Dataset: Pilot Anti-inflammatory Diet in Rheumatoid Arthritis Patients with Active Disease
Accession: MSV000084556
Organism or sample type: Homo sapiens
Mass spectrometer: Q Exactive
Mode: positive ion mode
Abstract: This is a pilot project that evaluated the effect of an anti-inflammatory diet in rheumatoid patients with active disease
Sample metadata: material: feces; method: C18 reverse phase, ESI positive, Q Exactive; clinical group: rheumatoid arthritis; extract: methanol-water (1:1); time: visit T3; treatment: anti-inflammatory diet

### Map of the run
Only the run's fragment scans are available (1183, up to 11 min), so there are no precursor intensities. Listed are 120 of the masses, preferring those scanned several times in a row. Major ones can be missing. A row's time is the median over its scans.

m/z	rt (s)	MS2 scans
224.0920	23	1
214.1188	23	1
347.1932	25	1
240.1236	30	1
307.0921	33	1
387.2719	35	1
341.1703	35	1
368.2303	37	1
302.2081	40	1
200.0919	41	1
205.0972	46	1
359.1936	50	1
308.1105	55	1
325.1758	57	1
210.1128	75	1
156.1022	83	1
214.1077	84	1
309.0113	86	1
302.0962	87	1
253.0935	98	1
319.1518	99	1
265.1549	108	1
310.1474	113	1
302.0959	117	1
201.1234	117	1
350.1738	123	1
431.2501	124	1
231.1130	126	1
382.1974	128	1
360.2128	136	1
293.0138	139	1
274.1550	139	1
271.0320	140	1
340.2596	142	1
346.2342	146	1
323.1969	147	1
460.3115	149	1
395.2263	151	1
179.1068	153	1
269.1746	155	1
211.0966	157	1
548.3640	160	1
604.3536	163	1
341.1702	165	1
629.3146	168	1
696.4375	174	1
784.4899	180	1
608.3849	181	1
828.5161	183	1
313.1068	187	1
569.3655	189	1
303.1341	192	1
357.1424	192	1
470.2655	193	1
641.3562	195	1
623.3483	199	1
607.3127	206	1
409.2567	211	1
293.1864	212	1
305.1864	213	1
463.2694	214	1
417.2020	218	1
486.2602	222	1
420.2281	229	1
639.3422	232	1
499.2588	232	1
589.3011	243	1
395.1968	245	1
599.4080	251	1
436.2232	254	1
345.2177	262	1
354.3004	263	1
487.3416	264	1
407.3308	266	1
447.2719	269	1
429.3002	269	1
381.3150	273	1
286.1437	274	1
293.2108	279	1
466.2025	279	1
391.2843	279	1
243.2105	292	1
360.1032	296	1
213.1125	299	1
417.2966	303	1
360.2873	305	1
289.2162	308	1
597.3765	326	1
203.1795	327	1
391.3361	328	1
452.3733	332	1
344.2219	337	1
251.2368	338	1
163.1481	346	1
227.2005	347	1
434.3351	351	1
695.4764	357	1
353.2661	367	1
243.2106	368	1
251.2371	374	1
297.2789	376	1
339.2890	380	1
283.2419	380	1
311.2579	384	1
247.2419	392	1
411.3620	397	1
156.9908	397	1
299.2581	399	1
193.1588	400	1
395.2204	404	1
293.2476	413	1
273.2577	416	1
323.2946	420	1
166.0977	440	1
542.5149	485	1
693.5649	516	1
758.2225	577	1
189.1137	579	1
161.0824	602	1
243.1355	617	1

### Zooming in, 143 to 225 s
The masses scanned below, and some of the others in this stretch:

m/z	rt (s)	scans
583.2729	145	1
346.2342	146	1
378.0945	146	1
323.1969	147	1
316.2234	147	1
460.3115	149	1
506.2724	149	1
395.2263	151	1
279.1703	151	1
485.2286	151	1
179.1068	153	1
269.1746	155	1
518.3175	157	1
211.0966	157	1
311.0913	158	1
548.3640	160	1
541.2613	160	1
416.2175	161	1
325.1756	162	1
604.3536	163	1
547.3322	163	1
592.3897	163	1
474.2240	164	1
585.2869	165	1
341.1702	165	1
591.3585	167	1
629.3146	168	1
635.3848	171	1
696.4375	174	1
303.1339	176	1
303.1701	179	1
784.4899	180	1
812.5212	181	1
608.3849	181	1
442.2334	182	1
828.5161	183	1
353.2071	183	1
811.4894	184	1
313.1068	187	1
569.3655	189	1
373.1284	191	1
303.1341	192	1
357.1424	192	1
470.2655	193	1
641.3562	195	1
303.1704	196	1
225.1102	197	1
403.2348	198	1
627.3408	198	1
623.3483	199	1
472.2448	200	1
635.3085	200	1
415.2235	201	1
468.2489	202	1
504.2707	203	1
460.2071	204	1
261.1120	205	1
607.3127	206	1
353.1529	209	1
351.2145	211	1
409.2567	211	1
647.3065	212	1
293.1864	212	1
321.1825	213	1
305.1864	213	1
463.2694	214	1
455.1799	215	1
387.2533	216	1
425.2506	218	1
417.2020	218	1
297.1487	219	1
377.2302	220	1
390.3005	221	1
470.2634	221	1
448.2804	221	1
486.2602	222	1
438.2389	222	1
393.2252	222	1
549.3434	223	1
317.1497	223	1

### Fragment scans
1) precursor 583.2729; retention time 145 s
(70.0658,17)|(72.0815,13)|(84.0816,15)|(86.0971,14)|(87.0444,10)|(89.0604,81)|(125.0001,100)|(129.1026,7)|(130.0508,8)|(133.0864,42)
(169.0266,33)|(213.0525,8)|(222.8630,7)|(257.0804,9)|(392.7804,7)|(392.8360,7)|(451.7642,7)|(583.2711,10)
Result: Low-mass fragments fit 133.0864 C6H13O3+, 130.0508 C5H8NO3+, 129.1026 C6H13N2O+, 89.0604 C4H9O2+, 87.0444 C4H7O2+, 86.0971 C5H12N+, 84.0816 C5H10N+, 72.0815 C4H10N+, 70.0658 C4H8N+. Possible markers: 133.0864 (polyethylene glycol unit), 89.0604 (polyethylene glycol unit), 84.0816 (lysine or pipecolate immonium).

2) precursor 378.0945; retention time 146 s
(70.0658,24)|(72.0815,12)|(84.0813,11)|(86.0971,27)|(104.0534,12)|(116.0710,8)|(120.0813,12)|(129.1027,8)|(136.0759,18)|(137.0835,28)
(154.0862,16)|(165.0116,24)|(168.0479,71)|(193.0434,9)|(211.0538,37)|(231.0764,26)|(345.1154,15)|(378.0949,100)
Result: Best ion formula, uncertain: C17H20N3O3S2+. Confidence 0.66.
Annotated peaks: 70.0658 C4H8N+ | 72.0815 C4H10N+ | 84.0813 C5H10N+ | 86.0971 C5H12N+ | 104.0534 C4H10NS+ | 116.0710 C5H10NO2+ | 120.0813 C8H10N+ | 129.1027 C6H13N2O+ | 136.0759 C8H10NO+ | 137.0835 C8H11NO+• | 154.0862 C8H12NO2+ | 165.0116 C7H5N2OS+ | 168.0479 C8H10NOS+ | 193.0434 C9H9N2OS+ (C8H11NO2S lost) | 211.0538 C9H11N2O2S+ (C8H9NOS lost) | 231.0764 C12H11N2O3+ (C5H9NS2 lost) | 345.1154 C17H19N3O3S+• | 378.0949 precursor

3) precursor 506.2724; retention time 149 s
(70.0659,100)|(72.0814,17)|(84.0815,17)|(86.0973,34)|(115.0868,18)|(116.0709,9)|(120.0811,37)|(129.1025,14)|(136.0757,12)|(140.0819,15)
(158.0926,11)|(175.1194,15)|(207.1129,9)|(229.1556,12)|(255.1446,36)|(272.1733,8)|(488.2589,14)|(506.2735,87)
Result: Best ion formula, uncertain: C23H36N7O6+. Confidence 0.54.
Annotated peaks: 70.0659 C4H8N+ | 72.0814 C4H10N+ | 84.0815 C5H10N+ | 86.0973 C5H12N+ | 115.0868 C5H11N2O+ | 116.0709 C5H10NO2+ | 120.0811 C8H10N+ | 129.1025 C6H13N2O+ | 136.0757 C8H10NO+ | 140.0819 C6H10N3O+ | 158.0926 C6H12N3O2+ | 175.1194 C6H15N4O2+ | 207.1129 C11H15N2O2+ | 229.1556 C11H21N2O3+ | 255.1446 C9H17N7O2+• | 272.1733 C11H22N5O3+ | 506.2735 precursor

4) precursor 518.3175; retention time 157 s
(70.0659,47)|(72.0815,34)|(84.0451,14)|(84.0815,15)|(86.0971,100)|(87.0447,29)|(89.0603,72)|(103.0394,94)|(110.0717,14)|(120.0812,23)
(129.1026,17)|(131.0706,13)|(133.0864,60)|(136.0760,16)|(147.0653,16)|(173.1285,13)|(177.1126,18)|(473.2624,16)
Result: Low-mass fragments fit 136.0760 C8H10NO+, 133.0864 C6H13O3+, 131.0706 C6H11O3+, 129.1026 C6H13N2O+, 120.0812 C8H10N+, 110.0717 C5H8N3+, 103.0394 C4H7O3+, 89.0603 C4H9O2+, 87.0447 C4H7O2+, 86.0971 C5H12N+, 84.0815 C5H10N+, 84.0451 C4H6NO+, 72.0815 C4H10N+, 70.0659 C4H8N+. Possible markers: 136.0760 (tyrosine immonium), 133.0864 (polyethylene glycol unit), 120.0812 (phenylalanine immonium).

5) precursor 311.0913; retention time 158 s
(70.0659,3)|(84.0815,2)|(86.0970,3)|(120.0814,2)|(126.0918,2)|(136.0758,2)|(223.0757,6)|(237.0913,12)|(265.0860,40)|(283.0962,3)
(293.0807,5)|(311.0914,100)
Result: Likely formula C18H14O5 ([M+H]+, ion C18H15O5+). Confidence 0.80.
Annotated peaks: 223.0757 C15H11O2+ (C3H4O3 lost) | 237.0913 C16H13O2+ (C2H2O3 lost) | 265.0860 C17H13O3+ (CH2O2 lost) | 283.0962 C17H15O4+ (CO lost) | 293.0807 C18H13O4+ (H2O lost) | 311.0914 precursor

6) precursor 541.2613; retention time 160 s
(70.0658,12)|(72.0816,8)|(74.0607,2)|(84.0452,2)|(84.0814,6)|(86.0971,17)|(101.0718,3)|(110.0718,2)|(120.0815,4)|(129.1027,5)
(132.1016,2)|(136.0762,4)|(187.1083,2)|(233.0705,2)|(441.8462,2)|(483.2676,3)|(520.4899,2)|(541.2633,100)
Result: Low-mass fragments fit 136.0762 C8H10NO+, 129.1027 C6H13N2O+, 120.0815 C8H10N+, 110.0718 C5H8N3+, 101.0718 C4H9N2O+, 86.0971 C5H12N+, 84.0814 C5H10N+, 84.0452 C4H6NO+, 74.0607 C3H8NO+, 72.0816 C4H10N+, 70.0658 C4H8N+. Possible markers: 136.0762 (tyrosine immonium), 120.0815 (phenylalanine immonium), 86.0971 (leucine or isoleucine immonium).

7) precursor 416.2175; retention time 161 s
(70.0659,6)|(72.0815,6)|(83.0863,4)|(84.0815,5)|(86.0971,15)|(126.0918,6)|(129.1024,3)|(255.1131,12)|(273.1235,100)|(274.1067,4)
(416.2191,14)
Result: Candidate ion formulas, none certain: C22H30N3O5+, score 0.17. Low-mass fragments fit 126.0918 C7H12NO+, 86.0971 C5H12N+, 72.0815 C4H10N+, 70.0659 C4H8N+.

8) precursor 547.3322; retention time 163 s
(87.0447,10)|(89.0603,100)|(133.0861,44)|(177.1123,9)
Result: [M+H]+ of C24H50O13, probably dodecaethylene glycol, OCCOCCOCCOCCOCCOCCOCCOCCOCCOCCOCCOCCO. Confidence 0.84. Class: Organooxygen compounds.
Annotated peaks: 87.0447 C4H7O2+ | 89.0603 C4H9O2+ | 133.0861 C6H13O3+ | 177.1123 C8H17O4+
Candidates for C24H50O13 [M+H]+, with the chance of each: dodecaethylene glycol, OCCOCCOCCOCCOCCOCCOCCOCCOCCOCCOCCOCCO (0.84) | other (0.16)

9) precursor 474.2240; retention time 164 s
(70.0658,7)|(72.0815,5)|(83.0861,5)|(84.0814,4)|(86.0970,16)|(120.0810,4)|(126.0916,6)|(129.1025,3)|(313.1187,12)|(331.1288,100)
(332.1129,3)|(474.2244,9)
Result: Candidate ion formulas, none certain: C24H32N3O7+, score 0.37. Low-mass fragments fit 126.0916 C7H12NO+, 86.0970 C5H12N+, 83.0861 C6H11+, 70.0658 C4H8N+. Possible markers: 86.0970 (leucine or isoleucine immonium).

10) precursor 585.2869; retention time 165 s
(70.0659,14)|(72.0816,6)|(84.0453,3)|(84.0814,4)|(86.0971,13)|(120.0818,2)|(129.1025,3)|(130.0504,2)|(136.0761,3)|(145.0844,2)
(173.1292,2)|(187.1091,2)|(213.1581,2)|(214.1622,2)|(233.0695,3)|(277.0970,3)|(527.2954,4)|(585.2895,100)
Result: Elutes with scan 8, and the two masses fit one molecule, C24H50O13, as [M+H]+ there and [M+K]+ here. From this scan alone: Low-mass fragments fit 173.1292 C8H17N2O2+, 136.0761 C8H10NO+, 130.0504 C5H8NO3+, 129.1025 C6H13N2O+, 86.0971 C5H12N+, 84.0814 C5H10N+, 72.0816 C4H10N+, 70.0659 C4H8N+. Possible markers: 136.0761 (tyrosine immonium), 86.0971 (leucine or isoleucine immonium), 84.0814 (lysine or pipecolate immonium).

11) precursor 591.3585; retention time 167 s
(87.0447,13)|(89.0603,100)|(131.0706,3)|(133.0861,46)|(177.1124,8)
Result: C26H54O14, seen as [M+H]+. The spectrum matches HO-PEG13-OH, OCCOCCOCCOCCOCCOCCOCCOCCOCCOCCOCCOCCOCCO (MSI level 2).
Annotated peaks: 87.0447 C4H7O2+ | 89.0603 C4H9O2+ | 131.0706 C6H11O3+ | 133.0861 C6H13O3+ | 177.1124 C8H17O4+

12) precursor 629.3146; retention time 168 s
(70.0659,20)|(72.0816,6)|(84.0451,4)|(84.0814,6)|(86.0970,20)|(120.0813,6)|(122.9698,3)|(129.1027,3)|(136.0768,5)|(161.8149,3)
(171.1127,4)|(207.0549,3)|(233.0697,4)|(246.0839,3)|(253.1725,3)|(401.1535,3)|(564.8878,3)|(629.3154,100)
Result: Elutes with scan 11, and together they fit one molecule, C26H54O14, as [M+H]+ there and [M+K]+ here. Without that clue: Low-mass fragments fit 129.1027 C6H13N2O+, 120.0813 C8H10N+, 86.0970 C5H12N+, 84.0814 C5H10N+, 84.0451 C4H6NO+, 72.0816 C4H10N+, 70.0659 C4H8N+. Possible markers: 120.0813 (phenylalanine immonium), 86.0970 (leucine or isoleucine immonium), 84.0814 (lysine or pipecolate immonium).

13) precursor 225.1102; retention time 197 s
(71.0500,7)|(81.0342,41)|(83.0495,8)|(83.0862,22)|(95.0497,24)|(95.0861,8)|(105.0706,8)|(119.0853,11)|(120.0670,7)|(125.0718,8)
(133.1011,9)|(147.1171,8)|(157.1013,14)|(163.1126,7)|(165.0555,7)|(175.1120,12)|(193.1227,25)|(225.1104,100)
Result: Best ion formula, uncertain: C10H18NaO4+. The call may need more than this one scan. Confidence 0.53.
Annotated peaks: 71.0500 C4H7O+ (C6H11NaO3 lost) | 81.0342 C5H5O+ | 83.0495 C5H7O+ (C5H11NaO3 lost) | 83.0862 C6H11+ (C4H7NaO4 lost) | 95.0497 C6H7O+ | 95.0861 C7H11+ (C3H7NaO4 lost) | 105.0706 C8H9+ | 119.0853 C9H11+ | 133.1011 C10H13+ | 225.1104 precursor

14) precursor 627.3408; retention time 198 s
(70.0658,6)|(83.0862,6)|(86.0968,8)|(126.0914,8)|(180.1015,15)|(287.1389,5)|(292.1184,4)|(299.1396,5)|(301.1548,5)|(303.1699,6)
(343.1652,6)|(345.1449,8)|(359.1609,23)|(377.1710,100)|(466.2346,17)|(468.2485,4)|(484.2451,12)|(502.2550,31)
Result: Best ion formula, uncertain: C33H47N4O8+. Confidence 0.63.
Annotated peaks: 70.0658 C4H8N+ | 83.0862 C6H11+ | 86.0968 C5H12N+ | 126.0914 C7H12NO+ | 180.1015 C10H14NO2+ | 287.1389 C16H19N2O3+ | 292.1184 C15H18NO5+ | 299.1396 C17H19N2O3+ | 301.1548 C17H21N2O3+ | 343.1652 C19H23N2O4+ | 345.1449 C18H21N2O5+ | 359.1609 C19H23N2O5+ | 377.1710 C19H25N2O6+ | 466.2346 C26H32N3O5+ (C7H15NO3 lost) | 484.2451 C26H34N3O6+ (C7H13NO2 lost) | 502.2550 C26H36N3O7+ (C7H11NO lost)

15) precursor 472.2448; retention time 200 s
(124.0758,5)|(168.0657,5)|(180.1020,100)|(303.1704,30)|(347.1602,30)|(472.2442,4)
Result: Best ion formula, uncertain: C25H34N3O6+. This scan alone may not settle the call. Confidence 0.76.
Annotated peaks: 124.0758 C7H10NO+ | 168.0657 C8H10NO3+ | 180.1020 C10H14NO2+ | 303.1704 C17H23N2O3+ (C8H11NO3 lost) | 347.1602 C18H23N2O5+ (C7H11NO lost) | 472.2442 precursor

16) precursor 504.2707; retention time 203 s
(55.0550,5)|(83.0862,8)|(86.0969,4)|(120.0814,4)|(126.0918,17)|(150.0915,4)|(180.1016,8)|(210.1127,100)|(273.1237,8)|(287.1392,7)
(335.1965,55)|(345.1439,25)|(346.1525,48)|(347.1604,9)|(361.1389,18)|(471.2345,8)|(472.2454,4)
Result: Low-mass fragments fit 126.0918 C7H12NO+, 83.0862 C6H11+.

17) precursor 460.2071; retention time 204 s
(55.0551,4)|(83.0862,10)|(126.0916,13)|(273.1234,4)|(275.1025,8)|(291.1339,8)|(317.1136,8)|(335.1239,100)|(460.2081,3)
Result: Candidate ion formulas, none certain: C23H30N3O7+, score 0.10. Low-mass fragments fit 126.0916 C7H12NO+, 83.0862 C6H11+.

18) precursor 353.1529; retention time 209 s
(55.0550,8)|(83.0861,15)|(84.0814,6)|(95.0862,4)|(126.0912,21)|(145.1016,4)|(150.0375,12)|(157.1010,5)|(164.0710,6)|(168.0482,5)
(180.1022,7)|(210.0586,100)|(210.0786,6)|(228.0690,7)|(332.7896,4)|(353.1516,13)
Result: Candidate ion formulas, none certain: C17H25N2O4S+, score 0.65. The first would be C17H24N2O4S as [M+H]+. If C17H25N2O4S+: assigned product ions: 228.0690 C10H14NO3S+, 210.0586 C10H12NO2S+, 180.1022 C10H14NO2+, 168.0482 C8H10NOS+, 164.0710 C9H10NO2+, 157.1010 C12H13+, 150.0375 C8H8NS+, 145.1016 C11H13+, 126.0912 C7H12NO+, 95.0862 C7H11+, 84.0814 C5H10N+, 83.0861 C6H11+, 55.0550 C4H7+.

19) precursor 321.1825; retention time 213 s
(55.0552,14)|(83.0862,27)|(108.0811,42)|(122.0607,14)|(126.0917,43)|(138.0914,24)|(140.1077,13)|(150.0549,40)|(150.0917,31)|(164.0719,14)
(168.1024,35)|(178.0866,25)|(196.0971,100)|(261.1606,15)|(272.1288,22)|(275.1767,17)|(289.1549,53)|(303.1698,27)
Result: Best ion formula, uncertain: C17H25N2O4+. Confidence 0.78.
Annotated peaks: 55.0552 C4H7+ | 83.0862 C6H11+ | 108.0811 C7H10N+ | 122.0607 C7H8NO+ (C10H17NO3 lost) | 126.0917 C7H12NO+ (C10H13NO3 lost) | 138.0914 C8H12NO+ (C9H13NO3 lost) | 140.1077 C8H14NO+ (C9H11NO3 lost) | 150.0549 C8H8NO2+ (C9H17NO2 lost) | 150.0917 C9H12NO+ (C8H13NO3 lost) | 164.0719 C9H10NO2+ (C8H15NO2 lost) | 168.1024 C9H14NO2+ (C8H11NO2 lost) | 178.0866 C10H12NO2+ (C7H13NO2 lost) | 196.0971 C10H14NO3+ (C7H11NO lost) | 261.1606 C15H21N2O2+ (C2H4O2 lost) | 272.1288 C16H18NO3+ | 275.1767 C16H23N2O2+ (CH2O2 lost) | 289.1549 C16H21N2O3+ (CH4O lost)

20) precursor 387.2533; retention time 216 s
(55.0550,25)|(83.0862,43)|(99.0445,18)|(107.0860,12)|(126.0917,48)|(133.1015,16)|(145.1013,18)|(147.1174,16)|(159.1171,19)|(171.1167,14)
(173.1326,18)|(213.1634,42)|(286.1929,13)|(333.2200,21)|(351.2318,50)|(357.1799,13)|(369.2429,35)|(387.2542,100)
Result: Ion formula C24H35O4+; adduct and structure open. Confidence 0.99. Class: Steroids and steroid derivatives.
Annotated peaks: 55.0550 C4H7+ | 83.0862 C6H11+ | 99.0445 C5H7O2+ | 107.0860 C8H11+ | 133.1015 C10H13+ | 145.1013 C11H13+ | 147.1174 C11H15+ | 159.1171 C12H15+ | 171.1167 C13H15+ | 173.1326 C13H17+ | 213.1634 C16H21+ (C8H14O4 lost) | 286.1929 C19H26O2+• | 351.2318 C24H31O2+ (2 H2O lost) | 369.2429 C24H33O3+ (H2O lost) | 387.2542 precursor

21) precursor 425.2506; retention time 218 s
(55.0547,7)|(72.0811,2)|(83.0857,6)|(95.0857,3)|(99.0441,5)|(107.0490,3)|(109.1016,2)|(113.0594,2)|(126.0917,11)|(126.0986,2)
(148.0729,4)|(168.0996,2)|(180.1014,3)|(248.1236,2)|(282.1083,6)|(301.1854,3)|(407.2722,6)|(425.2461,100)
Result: Low-mass fragments fit 126.0917 C7H12NO+, 109.1016 C8H13+, 99.0441 C5H7O2+, 95.0857 C7H11+, 83.0857 C6H11+, 72.0811 C4H10N+, 55.0547 C4H7+.

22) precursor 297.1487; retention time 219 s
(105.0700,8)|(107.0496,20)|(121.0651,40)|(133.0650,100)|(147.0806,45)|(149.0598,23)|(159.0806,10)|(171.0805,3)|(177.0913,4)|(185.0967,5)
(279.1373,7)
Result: Ion formula C19H21O3+; adduct and structure open. Confidence 1.00.
Annotated peaks: 105.0700 C8H9+ (C11H12O3 lost) | 107.0496 C7H7O+ (C12H14O2 lost) | 121.0651 C8H9O+ (C11H12O2 lost) | 133.0650 C9H9O+ (C10H12O2 lost) | 147.0806 C10H11O+ (C9H10O2 lost) | 149.0598 C9H9O2+ (C10H12O lost) | 159.0806 C11H11O+ (C8H10O2 lost) | 177.0913 C11H13O2+ (C8H8O lost) | 185.0967 C13H13O+ (C6H8O2 lost)

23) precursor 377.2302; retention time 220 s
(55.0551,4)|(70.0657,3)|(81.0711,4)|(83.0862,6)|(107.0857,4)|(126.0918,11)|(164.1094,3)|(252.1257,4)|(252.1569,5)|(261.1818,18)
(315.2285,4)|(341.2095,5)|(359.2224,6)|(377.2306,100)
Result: Mass differences fit 2 H2O to 341.2095. Low-mass fragments fit 126.0918 C7H12NO+, 107.0857 C8H11+, 83.0862 C6H11+, 70.0657 C4H8N+. Possible markers: 70.0657 (proline immonium).

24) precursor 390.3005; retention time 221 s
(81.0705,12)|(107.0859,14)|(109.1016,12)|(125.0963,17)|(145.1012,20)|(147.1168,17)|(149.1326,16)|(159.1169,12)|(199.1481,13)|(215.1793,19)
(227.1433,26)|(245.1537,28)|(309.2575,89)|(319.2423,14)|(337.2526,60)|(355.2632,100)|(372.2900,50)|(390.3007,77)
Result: Ion formula C24H40NO3+; adduct and structure open. Confidence 0.98. Class: Steroids and steroid derivatives.
Annotated peaks: 81.0705 C6H9+ | 107.0859 C8H11+ | 109.1016 C8H13+ | 125.0963 C8H13O+ | 145.1012 C11H13+ | 147.1168 C11H15+ | 149.1326 C11H17+ | 159.1169 C12H15+ | 199.1481 C15H19+ (C9H21NO3 lost) | 215.1793 C16H23+ (C8H17NO3 lost) | 245.1537 C16H21O2+ (C8H19NO lost) | 309.2575 C23H33+ | 319.2423 C24H31+ | 337.2526 C24H33O+ (2 H2O + NH3 lost) | 355.2632 C24H35O2+ (H2O + NH3 lost) | 372.2900 C24H38NO2+ (H2O lost) | 390.3007 precursor

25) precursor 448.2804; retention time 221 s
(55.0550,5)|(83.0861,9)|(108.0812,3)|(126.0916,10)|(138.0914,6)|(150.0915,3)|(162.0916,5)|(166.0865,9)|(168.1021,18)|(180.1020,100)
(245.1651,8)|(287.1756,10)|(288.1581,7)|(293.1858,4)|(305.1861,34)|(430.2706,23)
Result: Best ion formula, uncertain: C24H38N3O5+. Confidence 0.61.
Annotated peaks: 55.0550 C4H7+ | 83.0861 C6H11+ | 126.0916 C7H12NO+ | 138.0914 C8H12NO+ | 162.0916 C10H12NO+ | 166.0865 C9H12NO2+ | 168.1021 C9H14NO2+ | 180.1020 C10H14NO2+ | 245.1651 C15H21N2O+ | 287.1756 C17H23N2O2+ (C7H15NO3 lost) | 293.1858 C16H25N2O3+ (C8H13NO2 lost) | 305.1861 C17H25N2O3+ (C7H13NO2 lost) | 430.2706 C24H36N3O4+ (H2O lost)

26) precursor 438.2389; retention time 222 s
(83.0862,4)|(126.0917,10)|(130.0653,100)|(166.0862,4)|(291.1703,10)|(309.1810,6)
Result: Likely formula C25H31N3O4 ([M+H]+, ion C25H32N3O4+). Confidence 0.75.
Annotated peaks: 126.0917 C7H12NO+ | 130.0653 C9H8N+ | 291.1703 C16H23N2O3+ (C9H9NO lost) | 309.1810 C16H25N2O4+ (C9H7N lost)

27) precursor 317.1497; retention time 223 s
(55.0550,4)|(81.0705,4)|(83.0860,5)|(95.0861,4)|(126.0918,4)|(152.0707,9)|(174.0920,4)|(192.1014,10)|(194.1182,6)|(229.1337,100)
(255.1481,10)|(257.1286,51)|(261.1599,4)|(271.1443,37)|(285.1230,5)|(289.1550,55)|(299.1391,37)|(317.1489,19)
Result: Likely formula C17H20N2O4 ([M+H]+, ion C17H21N2O4+). Confidence 0.84. Class: Tetrapyrroles and derivatives.
Annotated peaks: 81.0705 C6H9+ | 83.0860 C6H11+ | 152.0707 C8H10NO2+ (C9H11NO2 lost) | 192.1014 C11H14NO2+ (C6H7NO2 lost) | 194.1182 C11H16NO2+ (C6H5NO2 lost) | 229.1337 C14H17N2O+ (C3H4O3 lost) | 257.1286 C15H17N2O2+ (C2H4O2 lost) | 271.1443 C16H19N2O2+ (CH2O2 lost) | 289.1550 C16H21N2O3+ (CO lost) | 299.1391 C17H19N2O3+ (H2O lost) | 317.1489 precursor
Candidates for C17H20N2O4 [M+H]+, with the chance of each: CCC1=C(C)C(=O)NC1=Cc1[nH]c(C=O)c(CCC(=O)O)c1C (in silico) (0.11) | CCC1=C(C)C(=Cc2[nH]c(C=O)c(CCC(=O)O)c2C)NC1=O (in silico) (0.05) | other (0.84)

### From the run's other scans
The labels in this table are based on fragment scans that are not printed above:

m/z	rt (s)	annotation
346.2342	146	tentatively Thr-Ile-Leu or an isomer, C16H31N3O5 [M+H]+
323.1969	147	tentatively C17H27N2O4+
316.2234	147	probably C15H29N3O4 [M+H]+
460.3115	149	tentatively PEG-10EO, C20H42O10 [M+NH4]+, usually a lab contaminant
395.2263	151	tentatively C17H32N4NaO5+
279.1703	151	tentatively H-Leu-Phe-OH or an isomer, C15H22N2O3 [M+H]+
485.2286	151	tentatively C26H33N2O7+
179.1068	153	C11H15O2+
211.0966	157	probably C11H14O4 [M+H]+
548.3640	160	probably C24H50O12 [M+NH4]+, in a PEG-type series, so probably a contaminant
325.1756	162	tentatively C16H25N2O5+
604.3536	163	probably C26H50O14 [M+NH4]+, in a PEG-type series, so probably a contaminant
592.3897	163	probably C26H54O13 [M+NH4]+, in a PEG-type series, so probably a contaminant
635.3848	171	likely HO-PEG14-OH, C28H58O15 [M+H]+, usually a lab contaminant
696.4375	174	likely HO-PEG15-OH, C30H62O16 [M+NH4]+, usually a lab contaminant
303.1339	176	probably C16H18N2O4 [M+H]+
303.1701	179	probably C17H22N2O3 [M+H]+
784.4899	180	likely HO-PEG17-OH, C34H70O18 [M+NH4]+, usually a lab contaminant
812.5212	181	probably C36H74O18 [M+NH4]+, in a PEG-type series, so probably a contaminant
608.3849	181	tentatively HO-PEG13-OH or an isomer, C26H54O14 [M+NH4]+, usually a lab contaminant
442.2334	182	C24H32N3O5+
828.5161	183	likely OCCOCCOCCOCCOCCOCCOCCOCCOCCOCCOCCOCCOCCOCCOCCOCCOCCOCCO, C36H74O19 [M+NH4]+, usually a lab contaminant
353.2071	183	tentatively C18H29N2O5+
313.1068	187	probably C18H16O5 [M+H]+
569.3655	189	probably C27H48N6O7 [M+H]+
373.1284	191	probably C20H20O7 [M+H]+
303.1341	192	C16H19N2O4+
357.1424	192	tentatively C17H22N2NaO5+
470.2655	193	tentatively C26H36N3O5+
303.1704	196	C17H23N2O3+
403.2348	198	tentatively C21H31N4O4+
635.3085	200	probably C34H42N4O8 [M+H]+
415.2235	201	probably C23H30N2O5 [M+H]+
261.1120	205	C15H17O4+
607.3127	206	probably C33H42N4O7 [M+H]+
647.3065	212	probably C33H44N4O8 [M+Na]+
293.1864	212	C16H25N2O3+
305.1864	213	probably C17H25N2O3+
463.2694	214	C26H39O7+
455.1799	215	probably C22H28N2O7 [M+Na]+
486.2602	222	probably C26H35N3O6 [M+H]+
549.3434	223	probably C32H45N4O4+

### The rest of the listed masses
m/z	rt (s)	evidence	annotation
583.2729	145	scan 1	unlabelled
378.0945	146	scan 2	tentatively C17H20N3O3S2+
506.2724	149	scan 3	tentatively C23H36N7O6+
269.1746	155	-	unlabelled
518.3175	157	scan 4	unlabelled
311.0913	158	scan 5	probably C18H14O5 [M+H]+
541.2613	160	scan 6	unlabelled
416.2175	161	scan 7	unlabelled
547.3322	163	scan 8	likely dodecaethylene glycol, C24H50O13 [M+H]+, usually a lab contaminant
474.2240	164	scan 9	unlabelled
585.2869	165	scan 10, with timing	probably [M+K]+ of the molecule that gives 547.3322 (likely dodecaethylene glycol), usually a lab contaminant
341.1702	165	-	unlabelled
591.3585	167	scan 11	putatively HO-PEG13-OH, C26H54O14 [M+H]+, usually a lab contaminant
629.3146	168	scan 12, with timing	probably [M+K]+ of the molecule that gives 591.3585 (putatively HO-PEG13-OH), usually a lab contaminant
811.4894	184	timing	probably [M+H]+ of the molecule that gives 828.5161 (C36H74O19), usually a lab contaminant
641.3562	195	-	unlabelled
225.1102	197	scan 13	tentatively C10H18NaO4+
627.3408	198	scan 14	tentatively C33H47N4O8+
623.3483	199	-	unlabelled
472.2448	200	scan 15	tentatively C25H34N3O6+
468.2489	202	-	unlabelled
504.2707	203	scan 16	unlabelled
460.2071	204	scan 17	unlabelled
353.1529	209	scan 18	unlabelled
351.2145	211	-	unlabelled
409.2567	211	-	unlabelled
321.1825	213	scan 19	tentatively C17H25N2O4+
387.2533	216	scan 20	C24H35O4+
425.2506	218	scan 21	unlabelled
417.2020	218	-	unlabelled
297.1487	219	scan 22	C19H21O3+
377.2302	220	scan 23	unlabelled
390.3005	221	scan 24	C24H40NO3+
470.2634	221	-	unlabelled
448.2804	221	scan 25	tentatively C24H38N3O5+
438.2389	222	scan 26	probably C25H31N3O4 [M+H]+
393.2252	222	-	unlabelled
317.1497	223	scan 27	probably C17H20N2O4 [M+H]+

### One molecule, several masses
- At 163 s, 2 masses probably come from one molecule, likely dodecaethylene glycol (C24H50O13), usually a lab contaminant: 547.3322 [M+H]+ and 585.2869 [M+K]+.
- At 167 s, 2 masses probably come from one molecule, putatively HO-PEG13-OH (C26H54O14), usually a lab contaminant: 591.3585 [M+H]+ and 629.3146 [M+K]+.
- At 183 s, 2 masses probably come from one molecule, likely OCCOCCOCCOCCOCCOCCOCCOCCOCCOCCOCCOCCOCCOCCOCCOCCOCCOCCO (C36H74O19), usually a lab contaminant: 828.5161 [M+NH4]+ and 811.4894 [M+H]+.